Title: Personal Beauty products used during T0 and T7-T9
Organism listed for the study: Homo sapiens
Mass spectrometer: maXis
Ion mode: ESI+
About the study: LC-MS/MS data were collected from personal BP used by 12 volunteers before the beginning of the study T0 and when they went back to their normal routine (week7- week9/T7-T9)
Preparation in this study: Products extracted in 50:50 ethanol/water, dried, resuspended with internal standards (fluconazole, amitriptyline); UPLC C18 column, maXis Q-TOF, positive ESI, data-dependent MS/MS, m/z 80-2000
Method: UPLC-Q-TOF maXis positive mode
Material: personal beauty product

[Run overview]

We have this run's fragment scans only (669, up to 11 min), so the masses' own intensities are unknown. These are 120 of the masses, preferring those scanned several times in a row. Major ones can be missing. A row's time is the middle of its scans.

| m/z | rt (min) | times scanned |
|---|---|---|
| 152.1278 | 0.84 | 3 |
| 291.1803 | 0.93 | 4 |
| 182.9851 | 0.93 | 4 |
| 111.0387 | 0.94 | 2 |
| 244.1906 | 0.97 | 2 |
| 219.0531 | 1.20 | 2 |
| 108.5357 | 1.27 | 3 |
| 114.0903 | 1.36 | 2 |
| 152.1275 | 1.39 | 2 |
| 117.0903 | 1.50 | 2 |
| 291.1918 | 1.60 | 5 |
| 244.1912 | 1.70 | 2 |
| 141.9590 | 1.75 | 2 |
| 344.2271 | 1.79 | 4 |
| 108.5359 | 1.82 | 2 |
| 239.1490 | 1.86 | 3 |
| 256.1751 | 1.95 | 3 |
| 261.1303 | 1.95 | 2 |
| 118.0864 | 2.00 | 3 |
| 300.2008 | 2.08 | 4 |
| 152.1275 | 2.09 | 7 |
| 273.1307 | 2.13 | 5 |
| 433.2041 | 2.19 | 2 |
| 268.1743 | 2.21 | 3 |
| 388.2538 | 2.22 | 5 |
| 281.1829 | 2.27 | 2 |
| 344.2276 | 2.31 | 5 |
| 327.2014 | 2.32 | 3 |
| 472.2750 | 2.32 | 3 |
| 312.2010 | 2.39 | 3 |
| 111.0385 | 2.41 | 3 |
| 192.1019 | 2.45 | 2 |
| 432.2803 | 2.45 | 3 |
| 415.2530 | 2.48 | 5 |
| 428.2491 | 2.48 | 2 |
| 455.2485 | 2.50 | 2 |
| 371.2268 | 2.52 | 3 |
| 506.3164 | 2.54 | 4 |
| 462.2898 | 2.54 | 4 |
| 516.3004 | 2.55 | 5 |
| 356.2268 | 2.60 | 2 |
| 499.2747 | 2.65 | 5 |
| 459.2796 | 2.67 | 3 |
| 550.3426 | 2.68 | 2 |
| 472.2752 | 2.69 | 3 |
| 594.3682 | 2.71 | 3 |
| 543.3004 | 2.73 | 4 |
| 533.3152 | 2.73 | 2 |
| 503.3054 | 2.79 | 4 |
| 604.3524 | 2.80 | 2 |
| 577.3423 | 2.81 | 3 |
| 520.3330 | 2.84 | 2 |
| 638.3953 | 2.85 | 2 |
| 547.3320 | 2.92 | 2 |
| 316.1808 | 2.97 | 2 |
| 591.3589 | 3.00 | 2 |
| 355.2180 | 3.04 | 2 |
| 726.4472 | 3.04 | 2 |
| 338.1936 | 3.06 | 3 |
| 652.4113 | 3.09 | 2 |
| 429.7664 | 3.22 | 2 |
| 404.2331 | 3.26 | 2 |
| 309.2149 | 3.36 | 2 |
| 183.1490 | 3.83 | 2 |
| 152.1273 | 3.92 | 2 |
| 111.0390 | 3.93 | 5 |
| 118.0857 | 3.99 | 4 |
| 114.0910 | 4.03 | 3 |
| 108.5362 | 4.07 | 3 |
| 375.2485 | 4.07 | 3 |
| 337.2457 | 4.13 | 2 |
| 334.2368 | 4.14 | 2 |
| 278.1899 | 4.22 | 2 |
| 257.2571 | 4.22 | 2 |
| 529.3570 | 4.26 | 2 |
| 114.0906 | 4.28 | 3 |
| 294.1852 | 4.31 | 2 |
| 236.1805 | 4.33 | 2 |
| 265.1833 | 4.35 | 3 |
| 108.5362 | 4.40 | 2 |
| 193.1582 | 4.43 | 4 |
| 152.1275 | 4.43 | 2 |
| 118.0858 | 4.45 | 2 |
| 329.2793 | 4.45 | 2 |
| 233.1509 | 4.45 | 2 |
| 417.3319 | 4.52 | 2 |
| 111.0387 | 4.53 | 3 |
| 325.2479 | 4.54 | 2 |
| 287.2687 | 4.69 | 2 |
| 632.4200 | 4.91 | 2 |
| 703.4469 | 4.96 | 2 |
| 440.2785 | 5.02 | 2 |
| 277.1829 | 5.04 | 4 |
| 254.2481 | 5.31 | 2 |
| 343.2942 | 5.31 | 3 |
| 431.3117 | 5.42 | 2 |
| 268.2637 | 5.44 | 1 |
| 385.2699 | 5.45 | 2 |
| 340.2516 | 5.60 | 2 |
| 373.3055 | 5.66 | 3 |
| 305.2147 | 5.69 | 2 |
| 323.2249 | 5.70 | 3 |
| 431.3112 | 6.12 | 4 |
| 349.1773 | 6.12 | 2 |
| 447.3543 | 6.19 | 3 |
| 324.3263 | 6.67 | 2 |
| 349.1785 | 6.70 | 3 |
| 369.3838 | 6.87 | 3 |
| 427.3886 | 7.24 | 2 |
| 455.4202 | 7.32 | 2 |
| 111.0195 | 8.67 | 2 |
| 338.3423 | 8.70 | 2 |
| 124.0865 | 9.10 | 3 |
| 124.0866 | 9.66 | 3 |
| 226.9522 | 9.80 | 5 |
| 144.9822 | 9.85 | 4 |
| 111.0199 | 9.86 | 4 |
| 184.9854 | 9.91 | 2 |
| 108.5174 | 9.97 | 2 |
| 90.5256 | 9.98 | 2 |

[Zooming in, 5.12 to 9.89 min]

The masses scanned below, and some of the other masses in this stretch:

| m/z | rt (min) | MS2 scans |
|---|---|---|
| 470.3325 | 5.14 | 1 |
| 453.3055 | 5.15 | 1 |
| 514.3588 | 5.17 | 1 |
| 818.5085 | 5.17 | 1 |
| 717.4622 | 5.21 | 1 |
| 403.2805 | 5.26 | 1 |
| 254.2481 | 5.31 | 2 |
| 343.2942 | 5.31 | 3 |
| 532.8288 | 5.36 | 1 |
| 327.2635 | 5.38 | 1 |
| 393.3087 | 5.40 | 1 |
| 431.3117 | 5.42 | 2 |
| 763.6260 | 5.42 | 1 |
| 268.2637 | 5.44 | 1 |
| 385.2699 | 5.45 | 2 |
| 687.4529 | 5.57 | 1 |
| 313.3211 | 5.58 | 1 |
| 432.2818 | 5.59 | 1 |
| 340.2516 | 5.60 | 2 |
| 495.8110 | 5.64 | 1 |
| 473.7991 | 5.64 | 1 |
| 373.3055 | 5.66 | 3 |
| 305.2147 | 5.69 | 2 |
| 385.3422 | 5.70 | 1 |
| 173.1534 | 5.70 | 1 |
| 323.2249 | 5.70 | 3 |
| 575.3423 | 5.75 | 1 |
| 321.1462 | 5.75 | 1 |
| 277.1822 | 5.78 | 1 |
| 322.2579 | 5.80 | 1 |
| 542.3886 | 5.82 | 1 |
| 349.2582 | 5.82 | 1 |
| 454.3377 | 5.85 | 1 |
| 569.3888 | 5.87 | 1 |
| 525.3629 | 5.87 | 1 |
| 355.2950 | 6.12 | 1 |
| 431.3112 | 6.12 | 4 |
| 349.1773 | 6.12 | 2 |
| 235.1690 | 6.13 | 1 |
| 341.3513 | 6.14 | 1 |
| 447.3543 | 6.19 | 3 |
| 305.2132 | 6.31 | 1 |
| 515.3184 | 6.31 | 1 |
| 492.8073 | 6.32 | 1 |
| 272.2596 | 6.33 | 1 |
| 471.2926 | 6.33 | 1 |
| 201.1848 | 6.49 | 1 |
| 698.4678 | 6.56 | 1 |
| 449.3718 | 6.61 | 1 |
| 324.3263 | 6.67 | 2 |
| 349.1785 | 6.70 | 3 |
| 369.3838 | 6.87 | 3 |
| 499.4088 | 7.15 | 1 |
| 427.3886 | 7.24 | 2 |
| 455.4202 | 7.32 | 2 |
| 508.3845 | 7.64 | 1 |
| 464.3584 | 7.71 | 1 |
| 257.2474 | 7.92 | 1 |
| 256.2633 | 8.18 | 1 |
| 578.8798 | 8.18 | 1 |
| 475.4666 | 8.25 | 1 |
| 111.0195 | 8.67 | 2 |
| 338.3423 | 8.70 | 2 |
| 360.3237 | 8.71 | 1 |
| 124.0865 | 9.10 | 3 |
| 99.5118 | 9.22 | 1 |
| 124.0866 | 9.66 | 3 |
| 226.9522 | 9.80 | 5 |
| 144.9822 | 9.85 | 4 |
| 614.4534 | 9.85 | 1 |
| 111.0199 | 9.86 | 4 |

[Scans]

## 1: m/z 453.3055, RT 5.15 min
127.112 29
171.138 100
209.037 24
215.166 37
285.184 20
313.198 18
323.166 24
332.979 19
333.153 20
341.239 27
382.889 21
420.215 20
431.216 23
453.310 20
Ion formula C22H45O9+; adduct and structure open. This scan alone may not settle the call. Some main peaks are unassigned, so the spectrum may be mixed.

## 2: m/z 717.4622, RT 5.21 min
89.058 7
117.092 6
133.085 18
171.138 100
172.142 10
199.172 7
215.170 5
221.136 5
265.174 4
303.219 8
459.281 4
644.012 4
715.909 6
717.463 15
Tentative composition C34H69O15+. The call may need more than this one scan.
Candidates for C34H68O15 [M+H]+, with the chance of each: CCCCCCCC(=O)OCCOCCOCCOCCOCCOCCOCCOCCOCCOCCOCCOCCOCCO (0.26) | CCCCC(CC)C(=O)OCCOCCOCCOCCOCCOCCOCCOCCOCCOCCOCCOCCOCCO (0.15) | not listed (0.59)

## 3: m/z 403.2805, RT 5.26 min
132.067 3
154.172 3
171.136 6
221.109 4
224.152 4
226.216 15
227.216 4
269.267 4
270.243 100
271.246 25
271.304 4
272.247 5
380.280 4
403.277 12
Fragments: 270.243 C16H32NO2+, 226.216 C14H28NO+. Tentative composition C20H39N2O6+.
Candidates for C20H38N2O6 [M+H]+, with the chance of each: CCCCCCCCCCCC(=O)N(CCO)CCN(CC(=O)O)CC(=O)O (0.25) | not listed (0.75)

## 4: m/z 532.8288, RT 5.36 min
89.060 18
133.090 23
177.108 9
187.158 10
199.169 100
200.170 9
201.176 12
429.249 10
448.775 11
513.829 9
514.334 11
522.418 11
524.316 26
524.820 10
By mass alone: 89.060 C4H9O2+. Commonly read as 89.060 (polyethylene glycol unit), though other structures fit.

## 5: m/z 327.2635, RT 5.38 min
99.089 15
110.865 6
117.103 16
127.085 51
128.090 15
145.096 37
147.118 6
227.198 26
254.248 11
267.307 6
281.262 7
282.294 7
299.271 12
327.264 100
By mass alone: 145.096 C6H13N2O2+, 117.103 C5H13N2O+. Tentative formulas, best first: C18H35N2O3+ 0.47.

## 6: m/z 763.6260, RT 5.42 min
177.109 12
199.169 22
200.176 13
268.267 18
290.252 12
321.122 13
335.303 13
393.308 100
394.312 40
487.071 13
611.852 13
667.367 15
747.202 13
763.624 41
[2M+Na]+ of C21H42N2O3; a weak lead is Myristamidopropyl betaine, CCCCCCCCCCCCCC(=O)NCCC[N+](C)(C)CC(=O)[O-] or something close to it. Another ion of the same compound would help confirm this.

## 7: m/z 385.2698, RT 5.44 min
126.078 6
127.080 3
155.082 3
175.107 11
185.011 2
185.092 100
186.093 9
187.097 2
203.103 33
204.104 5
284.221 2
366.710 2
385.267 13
Tentative formulas, best first: C20H37N2O5+ 0.39.

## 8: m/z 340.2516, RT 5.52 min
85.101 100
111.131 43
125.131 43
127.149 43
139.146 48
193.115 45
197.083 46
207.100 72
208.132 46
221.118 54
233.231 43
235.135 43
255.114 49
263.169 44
By mass alone: 127.149 C9H19+, 85.101 C6H13+.

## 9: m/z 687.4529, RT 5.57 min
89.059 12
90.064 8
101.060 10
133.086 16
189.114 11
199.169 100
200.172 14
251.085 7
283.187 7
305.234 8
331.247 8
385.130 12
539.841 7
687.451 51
By mass alone: 89.059 C4H9O2+.

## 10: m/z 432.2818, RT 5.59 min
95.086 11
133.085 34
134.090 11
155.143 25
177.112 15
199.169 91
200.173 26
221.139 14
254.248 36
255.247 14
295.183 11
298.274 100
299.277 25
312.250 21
Tentative composition C18H42NO10+. The call may need more than this one scan.

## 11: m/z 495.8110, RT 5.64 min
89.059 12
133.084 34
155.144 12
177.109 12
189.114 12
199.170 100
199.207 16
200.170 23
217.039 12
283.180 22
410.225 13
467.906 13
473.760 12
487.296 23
By mass alone: 155.144 C10H19O+, 89.059 C4H9O2+.

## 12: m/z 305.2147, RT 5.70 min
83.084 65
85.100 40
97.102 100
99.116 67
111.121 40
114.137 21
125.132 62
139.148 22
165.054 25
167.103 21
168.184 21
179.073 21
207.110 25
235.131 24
Tentative formulas, best first: C16H33O3S+ 0.62. If right, neutral C16H32O3S, [M+H]+. If C16H33O3S+: fragment formulas: 125.132 C9H17+, 99.116 C7H15+, 97.102 C7H13+, 83.084 C6H11+.

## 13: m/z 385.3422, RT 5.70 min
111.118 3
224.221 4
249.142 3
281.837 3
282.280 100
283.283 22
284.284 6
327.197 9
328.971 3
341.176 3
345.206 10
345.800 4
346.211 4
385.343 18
Tentative composition C22H45N2O3+.

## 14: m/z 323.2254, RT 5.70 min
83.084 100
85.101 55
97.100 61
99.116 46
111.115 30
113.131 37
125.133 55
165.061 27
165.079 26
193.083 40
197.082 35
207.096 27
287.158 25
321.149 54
By mass alone: 125.133 C9H17+, 99.116 C7H15+, 97.100 C7H13+, 85.101 C6H13+, 83.084 C6H11+.

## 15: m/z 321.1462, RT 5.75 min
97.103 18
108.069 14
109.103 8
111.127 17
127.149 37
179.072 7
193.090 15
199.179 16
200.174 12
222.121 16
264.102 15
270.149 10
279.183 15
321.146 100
By mass alone: 127.149 C9H19+.

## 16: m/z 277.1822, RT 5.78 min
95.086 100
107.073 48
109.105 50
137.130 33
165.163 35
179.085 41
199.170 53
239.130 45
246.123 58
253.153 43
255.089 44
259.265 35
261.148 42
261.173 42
By mass alone: 95.086 C7H11+. Tentative formulas, best first: C17H25O3+ 0.16.

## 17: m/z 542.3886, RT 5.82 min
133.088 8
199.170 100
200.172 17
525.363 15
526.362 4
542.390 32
Mass differences fit NH3 to 525.363. Fragments: 526.362 C25H52NO10+, 525.363 C26H53O10+, 199.170 C12H23O2+. [M+NH4]+ of C26H52O10, probably CCCCCCCCCC(=O)OCCOCCOCCOCCOCCOCCOCCOCCO.
Candidates for C26H52O10 [M+NH4]+, with the chance of each: CCCCCCCCCC(=O)OCCOCCOCCOCCOCCOCCOCCOCCO (0.71) | not listed (0.29)

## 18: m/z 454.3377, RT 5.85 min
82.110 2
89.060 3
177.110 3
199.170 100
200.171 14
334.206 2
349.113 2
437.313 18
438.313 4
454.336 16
Mass differences fit NH3 to 437.313.

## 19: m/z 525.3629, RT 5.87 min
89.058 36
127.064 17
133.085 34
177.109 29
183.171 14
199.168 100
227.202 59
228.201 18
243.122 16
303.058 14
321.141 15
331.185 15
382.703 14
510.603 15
Elutes with scan 17, and together they fit one molecule, C26H52O10, as [M+NH4]+ there and [M+H]+ here. The ion is then C26H53O10+.

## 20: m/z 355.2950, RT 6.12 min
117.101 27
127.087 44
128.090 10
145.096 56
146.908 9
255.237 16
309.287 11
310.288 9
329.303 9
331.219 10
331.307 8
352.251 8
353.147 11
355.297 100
Mass differences fit CH2O2 to 309.287. Fragments: 145.096 C6H13N2O2+, 127.087 C6H11N2O+, 117.101 C5H13N2O+. Tentative composition C20H39N2O3+.

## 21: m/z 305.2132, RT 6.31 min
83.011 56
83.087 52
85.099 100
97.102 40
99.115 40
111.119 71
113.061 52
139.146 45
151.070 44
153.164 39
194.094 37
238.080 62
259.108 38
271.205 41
By mass alone: 153.164 C11H21+, 113.061 C6H9O2+, 99.115 C7H15+, 97.102 C7H13+.

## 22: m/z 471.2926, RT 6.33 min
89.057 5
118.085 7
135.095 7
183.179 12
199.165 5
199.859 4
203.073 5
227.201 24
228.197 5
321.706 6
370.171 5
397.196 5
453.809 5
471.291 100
By mass alone: 118.085 C5H12NO2+.

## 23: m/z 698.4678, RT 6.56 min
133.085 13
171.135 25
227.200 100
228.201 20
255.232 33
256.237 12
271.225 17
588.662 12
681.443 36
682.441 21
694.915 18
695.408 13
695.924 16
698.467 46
Mass differences fit NH3 to 681.443. Tentative composition C34H68NO13+. The call may need more than this one scan.

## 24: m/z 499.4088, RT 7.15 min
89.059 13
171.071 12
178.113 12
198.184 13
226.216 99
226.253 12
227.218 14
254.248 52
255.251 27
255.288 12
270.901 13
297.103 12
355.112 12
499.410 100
By mass alone: 89.059 C4H9O2+. Tentative formulas, best first: C28H55N2O5+ 0.09.

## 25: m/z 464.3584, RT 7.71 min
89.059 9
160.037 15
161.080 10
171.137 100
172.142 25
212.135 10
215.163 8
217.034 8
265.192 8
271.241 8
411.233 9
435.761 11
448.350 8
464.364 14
Fragments: 171.137 C10H19O2+, 161.080 C7H13O4+. Tentatively Tetraethylene glycol di(2-ethylhexanoate), CCCCC(CC)C(=O)OCCOCCOCCOCCOC(=O)C(CC)CCCC (C24H46O7, [M+NH4]+).
Candidates for C24H46O7 [M+NH4]+, with the chance of each: Tetraethylene glycol di(2-ethylhexanoate), CCCCC(CC)C(=O)OCCOCCOCCOCCOC(=O)C(CC)CCCC (0.54) | 2-[2-[2-(2-octanoyloxyethoxy)ethoxy]ethoxy]ethyl octanoate, CCCCCCCC(=O)OCCOCCOCCOCCOC(=O)CCCCCCC (0.07) | CC(C)CCCCC(=O)OCCOCCOCCOCCOC(=O)CCCCC(C)C (0.04) | not listed (0.35)

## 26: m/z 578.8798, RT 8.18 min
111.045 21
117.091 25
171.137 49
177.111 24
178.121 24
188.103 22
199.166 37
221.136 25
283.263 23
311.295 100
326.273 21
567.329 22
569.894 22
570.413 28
By mass alone: 111.045 C6H7O2+.

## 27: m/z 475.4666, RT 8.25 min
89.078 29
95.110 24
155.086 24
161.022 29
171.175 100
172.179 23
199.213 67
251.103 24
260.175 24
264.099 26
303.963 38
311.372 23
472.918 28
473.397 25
By mass alone: 171.175 C11H23O+, 155.086 C12H11+.

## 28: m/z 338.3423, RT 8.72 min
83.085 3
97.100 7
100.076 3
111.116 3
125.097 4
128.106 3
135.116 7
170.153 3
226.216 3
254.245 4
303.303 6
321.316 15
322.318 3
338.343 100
Fragment formulas: 321.316 C22H41O+, 135.116 C10H15+. C22H44NO+; most likely C22H43NO as [M+H]+. No structure assigned.

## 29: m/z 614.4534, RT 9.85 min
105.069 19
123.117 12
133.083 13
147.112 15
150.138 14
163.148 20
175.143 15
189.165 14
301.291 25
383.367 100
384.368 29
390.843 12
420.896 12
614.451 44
By mass alone: 163.148 C12H19+, 123.117 C9H15+.

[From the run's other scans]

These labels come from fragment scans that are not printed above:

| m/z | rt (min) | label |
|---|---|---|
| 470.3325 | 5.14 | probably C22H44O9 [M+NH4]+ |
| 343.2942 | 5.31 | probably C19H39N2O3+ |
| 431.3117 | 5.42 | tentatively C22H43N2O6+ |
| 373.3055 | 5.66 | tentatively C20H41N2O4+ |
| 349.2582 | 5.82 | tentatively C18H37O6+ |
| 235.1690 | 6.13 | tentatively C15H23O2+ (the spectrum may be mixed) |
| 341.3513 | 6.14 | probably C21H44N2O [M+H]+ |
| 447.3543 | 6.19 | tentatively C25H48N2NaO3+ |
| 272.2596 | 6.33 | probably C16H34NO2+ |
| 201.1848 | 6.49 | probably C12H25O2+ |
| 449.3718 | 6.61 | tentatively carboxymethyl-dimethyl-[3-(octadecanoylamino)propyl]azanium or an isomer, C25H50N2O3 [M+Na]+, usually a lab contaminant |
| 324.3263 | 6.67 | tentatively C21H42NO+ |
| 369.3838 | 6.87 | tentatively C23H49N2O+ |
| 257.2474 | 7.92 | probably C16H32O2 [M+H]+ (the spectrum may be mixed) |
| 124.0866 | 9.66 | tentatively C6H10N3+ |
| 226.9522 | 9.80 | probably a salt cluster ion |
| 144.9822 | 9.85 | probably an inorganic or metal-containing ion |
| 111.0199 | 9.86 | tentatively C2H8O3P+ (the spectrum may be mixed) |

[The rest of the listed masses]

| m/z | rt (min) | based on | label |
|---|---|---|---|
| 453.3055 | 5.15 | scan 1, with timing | probably [M+H]+ of the molecule that gives 470.3325 (C22H44O9) |
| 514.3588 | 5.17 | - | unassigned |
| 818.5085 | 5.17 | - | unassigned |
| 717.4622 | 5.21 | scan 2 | tentatively C34H69O15+ |
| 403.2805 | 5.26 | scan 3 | tentatively C20H39N2O6+ |
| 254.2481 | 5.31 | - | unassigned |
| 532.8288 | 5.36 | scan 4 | unassigned |
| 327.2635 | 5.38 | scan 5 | unassigned |
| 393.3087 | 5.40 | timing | probably [M+Na]+ of the molecule that gives 763.6260 (tentatively Myristamidopropyl betaine or an isomer), usually a lab contaminant |
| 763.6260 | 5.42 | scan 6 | tentatively Myristamidopropyl betaine or an isomer, C21H42N2O3 [2M+Na]+, usually a lab contaminant |
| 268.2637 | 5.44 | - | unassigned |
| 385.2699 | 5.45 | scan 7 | unassigned |
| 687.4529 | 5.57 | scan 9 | unassigned |
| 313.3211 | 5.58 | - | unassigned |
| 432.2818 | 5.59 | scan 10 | tentatively C18H42NO10+ |
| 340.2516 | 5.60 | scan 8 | unassigned |
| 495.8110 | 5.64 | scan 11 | unassigned |
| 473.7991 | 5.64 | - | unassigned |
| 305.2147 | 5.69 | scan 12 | unassigned |
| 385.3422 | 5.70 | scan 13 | tentatively C22H45N2O3+ |
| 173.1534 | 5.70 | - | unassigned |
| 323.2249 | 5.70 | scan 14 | unassigned |
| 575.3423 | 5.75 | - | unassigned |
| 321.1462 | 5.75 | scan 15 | unassigned |
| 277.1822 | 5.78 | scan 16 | unassigned |
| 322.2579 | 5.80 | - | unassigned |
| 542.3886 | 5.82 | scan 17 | likely CCCCCCCCCC(=O)OCCOCCOCCOCCOCCOCCOCCOCCO, C26H52O10 [M+NH4]+, usually a lab contaminant |
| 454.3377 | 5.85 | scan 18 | unassigned |
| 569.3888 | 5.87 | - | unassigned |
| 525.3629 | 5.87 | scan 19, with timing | probably [M+H]+ of the molecule that gives 542.3886 (likely CCCCCCCCCC(=O)OCCOCCOCCOCCOCCOCCOCCOCCO), usually a lab contaminant |
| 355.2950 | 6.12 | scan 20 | tentatively C20H39N2O3+ |
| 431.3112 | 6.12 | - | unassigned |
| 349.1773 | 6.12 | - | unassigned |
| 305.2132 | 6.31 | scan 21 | unassigned |
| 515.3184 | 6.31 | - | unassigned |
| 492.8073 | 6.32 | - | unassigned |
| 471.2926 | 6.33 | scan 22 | unassigned |
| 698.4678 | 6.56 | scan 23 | tentatively C34H68NO13+ |
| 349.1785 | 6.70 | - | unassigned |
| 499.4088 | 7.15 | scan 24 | unassigned |
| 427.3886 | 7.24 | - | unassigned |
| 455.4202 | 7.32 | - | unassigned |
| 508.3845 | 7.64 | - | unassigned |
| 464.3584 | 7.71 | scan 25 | tentatively Tetraethylene glycol di(2-ethylhexanoate), C24H46O7 [M+NH4]+, usually a lab contaminant |
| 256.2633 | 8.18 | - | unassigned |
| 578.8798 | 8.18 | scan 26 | unassigned |
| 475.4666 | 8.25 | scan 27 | unassigned |
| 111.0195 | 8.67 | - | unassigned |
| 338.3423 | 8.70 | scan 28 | probably C22H43NO [M+H]+ |
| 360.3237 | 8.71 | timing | probably [M+Na]+ of the molecule that gives 338.3423 (C22H43NO) |
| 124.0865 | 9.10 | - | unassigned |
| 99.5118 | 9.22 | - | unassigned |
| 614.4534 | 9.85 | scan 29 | unassigned |

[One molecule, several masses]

- At 5.14 min, 2 masses probably come from one molecule, C22H44O9: 470.3325 [M+NH4]+ and 453.3055 [M+H]+.
- At 5.42 min, 2 masses probably come from one molecule, tentatively Myristamidopropyl betaine or an isomer (C21H42N2O3), usually a lab contaminant: 763.6260 [2M+Na]+ and 393.3087 [M+Na]+.
- At 5.82 min, 2 masses probably come from one molecule, likely CCCCCCCCCC(=O)OCCOCCOCCOCCOCCOCCOCCOCCO (C26H52O10), usually a lab contaminant: 542.3886 [M+NH4]+ and 525.3629 [M+H]+.
- At 8.70 min, 2 masses probably come from one molecule, C22H43NO: 338.3423 [M+H]+ and 360.3237 [M+Na]+.